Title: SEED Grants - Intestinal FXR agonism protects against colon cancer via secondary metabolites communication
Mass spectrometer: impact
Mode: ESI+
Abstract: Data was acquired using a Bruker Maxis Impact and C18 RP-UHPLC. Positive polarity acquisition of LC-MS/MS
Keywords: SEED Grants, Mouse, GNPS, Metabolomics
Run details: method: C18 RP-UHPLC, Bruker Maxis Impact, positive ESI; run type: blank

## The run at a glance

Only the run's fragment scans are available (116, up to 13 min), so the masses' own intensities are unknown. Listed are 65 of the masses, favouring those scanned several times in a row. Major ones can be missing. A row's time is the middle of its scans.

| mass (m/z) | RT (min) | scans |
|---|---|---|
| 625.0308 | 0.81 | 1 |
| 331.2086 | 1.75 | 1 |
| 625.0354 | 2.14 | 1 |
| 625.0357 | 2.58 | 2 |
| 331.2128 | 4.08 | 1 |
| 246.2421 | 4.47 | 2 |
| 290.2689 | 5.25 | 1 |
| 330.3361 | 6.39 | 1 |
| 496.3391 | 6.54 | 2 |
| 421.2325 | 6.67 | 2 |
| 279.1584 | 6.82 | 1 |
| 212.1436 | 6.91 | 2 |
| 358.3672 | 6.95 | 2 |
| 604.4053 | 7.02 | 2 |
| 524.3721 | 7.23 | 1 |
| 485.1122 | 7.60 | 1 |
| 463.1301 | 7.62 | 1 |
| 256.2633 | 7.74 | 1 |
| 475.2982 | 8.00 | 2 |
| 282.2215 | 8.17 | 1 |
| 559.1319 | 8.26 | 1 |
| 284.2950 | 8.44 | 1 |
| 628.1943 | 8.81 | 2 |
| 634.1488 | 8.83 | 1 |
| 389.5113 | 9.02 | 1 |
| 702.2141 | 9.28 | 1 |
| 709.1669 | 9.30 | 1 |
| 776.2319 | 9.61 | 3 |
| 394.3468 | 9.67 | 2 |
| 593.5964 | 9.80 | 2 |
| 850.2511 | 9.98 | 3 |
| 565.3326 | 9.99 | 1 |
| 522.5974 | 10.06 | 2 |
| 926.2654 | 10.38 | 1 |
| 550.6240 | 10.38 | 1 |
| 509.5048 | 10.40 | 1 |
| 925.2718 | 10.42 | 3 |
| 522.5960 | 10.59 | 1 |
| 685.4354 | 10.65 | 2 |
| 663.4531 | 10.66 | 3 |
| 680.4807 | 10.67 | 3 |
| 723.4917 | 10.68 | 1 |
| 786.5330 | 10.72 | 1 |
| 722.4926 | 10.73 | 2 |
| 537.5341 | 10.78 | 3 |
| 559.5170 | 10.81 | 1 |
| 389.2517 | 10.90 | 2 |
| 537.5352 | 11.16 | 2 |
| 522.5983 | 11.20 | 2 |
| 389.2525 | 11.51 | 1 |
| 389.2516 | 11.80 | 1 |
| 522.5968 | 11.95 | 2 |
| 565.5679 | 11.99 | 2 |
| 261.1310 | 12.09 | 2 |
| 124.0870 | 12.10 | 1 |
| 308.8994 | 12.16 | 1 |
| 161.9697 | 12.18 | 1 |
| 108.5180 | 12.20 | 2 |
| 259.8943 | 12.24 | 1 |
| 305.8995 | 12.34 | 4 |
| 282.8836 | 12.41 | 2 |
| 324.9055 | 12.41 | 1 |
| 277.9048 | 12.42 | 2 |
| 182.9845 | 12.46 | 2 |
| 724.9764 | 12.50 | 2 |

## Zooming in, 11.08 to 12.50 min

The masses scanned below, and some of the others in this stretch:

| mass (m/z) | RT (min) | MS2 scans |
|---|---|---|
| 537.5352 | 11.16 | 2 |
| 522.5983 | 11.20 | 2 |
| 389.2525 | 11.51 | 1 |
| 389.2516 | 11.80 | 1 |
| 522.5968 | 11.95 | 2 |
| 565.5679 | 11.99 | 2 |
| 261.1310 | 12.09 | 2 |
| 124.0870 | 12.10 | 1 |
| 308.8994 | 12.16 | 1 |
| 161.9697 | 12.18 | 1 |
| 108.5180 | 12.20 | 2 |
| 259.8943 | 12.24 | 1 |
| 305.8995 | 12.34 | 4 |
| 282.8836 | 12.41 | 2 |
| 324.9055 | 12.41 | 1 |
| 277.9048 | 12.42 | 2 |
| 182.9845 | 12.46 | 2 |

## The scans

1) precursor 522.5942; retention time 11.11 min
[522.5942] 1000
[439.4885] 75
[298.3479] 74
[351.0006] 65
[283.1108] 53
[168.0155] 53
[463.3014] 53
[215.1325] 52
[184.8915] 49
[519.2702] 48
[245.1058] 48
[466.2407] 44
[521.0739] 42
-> Best ion formula, uncertain: C36H76N+. This scan alone may not settle the call.

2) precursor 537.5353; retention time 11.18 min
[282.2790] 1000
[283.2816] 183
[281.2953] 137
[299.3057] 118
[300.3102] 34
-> [M+H]+ of C34H68N2O2; a weak lead is N-[2-(hexadecanoylamino)ethyl]hexadecanamide, CCCCCCCCCCCCCCCC(=O)NCCNC(=O)CCCCCCCCCCCCCCC or something close to it. Estimated probability 0.68.
Assigned peaks: 281.2953 C18H37N2+ | 282.2790 C18H36NO+ | 299.3057 C18H39N2O+

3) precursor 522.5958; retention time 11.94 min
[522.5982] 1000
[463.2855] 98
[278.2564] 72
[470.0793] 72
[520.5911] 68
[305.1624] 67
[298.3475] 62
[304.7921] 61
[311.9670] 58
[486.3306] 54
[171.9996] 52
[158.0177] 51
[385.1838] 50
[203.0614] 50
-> Best ion formula, uncertain: C36H76N+. This scan alone may not settle the call.

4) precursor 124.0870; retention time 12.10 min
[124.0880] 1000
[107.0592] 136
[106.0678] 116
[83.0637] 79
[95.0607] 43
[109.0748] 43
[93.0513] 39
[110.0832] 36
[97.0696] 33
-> Ion formula C6H10N3+; adduct and structure open. This scan alone may not settle the call.

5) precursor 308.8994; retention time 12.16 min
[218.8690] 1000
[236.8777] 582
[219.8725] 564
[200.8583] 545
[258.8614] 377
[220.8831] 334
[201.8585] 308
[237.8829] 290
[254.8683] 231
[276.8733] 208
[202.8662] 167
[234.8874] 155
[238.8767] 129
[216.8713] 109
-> Likely inorganic or metal-containing ion. Estimated probability 0.80.

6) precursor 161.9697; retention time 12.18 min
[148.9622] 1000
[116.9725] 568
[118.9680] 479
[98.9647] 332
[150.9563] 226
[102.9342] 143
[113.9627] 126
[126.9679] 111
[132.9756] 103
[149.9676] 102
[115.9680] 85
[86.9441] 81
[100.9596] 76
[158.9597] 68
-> Likely inorganic or metal-containing ion. Estimated probability 0.80.

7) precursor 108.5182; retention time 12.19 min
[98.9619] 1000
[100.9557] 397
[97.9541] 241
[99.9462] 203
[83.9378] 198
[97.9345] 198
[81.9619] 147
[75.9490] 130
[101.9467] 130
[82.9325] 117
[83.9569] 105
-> Likely inorganic or metal-containing ion. Estimated probability 0.80.

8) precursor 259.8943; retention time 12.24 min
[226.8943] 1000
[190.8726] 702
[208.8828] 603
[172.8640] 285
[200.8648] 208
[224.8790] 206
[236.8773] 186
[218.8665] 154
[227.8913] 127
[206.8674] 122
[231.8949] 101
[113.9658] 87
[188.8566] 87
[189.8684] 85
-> Likely inorganic or metal-containing ion. Estimated probability 0.80.

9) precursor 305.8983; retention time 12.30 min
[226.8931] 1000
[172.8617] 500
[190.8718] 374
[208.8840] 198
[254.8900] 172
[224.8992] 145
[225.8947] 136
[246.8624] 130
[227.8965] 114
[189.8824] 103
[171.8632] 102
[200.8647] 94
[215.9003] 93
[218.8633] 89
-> Likely inorganic or metal-containing ion. Estimated probability 0.80.

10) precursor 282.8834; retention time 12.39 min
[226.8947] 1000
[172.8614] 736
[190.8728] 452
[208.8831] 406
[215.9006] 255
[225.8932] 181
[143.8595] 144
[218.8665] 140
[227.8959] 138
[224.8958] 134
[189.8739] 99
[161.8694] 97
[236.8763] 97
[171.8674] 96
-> Likely inorganic or metal-containing ion. Estimated probability 0.80.

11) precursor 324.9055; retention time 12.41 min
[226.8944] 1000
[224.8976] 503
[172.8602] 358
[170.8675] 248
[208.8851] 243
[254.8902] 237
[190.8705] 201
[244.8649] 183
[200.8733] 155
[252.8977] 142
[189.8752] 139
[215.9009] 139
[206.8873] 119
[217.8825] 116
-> Likely inorganic or metal-containing ion. Estimated probability 0.80.

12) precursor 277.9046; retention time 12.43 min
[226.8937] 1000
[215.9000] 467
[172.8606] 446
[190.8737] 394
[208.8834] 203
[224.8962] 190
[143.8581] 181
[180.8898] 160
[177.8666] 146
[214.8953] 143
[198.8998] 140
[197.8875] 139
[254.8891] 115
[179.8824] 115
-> Likely inorganic or metal-containing ion. Estimated probability 0.80.

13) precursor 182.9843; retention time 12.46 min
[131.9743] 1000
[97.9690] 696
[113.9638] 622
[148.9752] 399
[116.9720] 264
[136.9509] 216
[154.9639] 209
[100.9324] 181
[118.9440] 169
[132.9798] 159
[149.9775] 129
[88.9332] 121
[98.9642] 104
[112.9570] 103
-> Likely inorganic or metal-containing ion. Estimated probability 0.80.

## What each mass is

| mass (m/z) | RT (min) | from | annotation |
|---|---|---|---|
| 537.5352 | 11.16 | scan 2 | tentatively N-[2-(hexadecanoylamino)ethyl]hexadecanamide or an isomer, C34H68N2O2 [M+H]+, usually a lab contaminant |
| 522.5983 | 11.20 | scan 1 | tentatively C36H76N+ |
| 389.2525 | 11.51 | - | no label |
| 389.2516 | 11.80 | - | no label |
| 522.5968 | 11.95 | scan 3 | tentatively C36H76N+ |
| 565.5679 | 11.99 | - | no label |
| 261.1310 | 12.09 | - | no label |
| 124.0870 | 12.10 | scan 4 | probably C6H10N3+ |
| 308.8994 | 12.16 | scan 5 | probably an inorganic or metal-containing ion |
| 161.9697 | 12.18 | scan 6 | probably an inorganic or metal-containing ion |
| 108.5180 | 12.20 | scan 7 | probably an inorganic or metal-containing ion |
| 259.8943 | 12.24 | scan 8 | probably an inorganic or metal-containing ion |
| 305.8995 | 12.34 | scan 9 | probably an inorganic or metal-containing ion |
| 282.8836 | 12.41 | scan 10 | probably an inorganic or metal-containing ion |
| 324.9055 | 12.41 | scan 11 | probably an inorganic or metal-containing ion |
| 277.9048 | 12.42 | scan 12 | probably an inorganic or metal-containing ion |
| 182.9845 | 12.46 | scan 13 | probably an inorganic or metal-containing ion |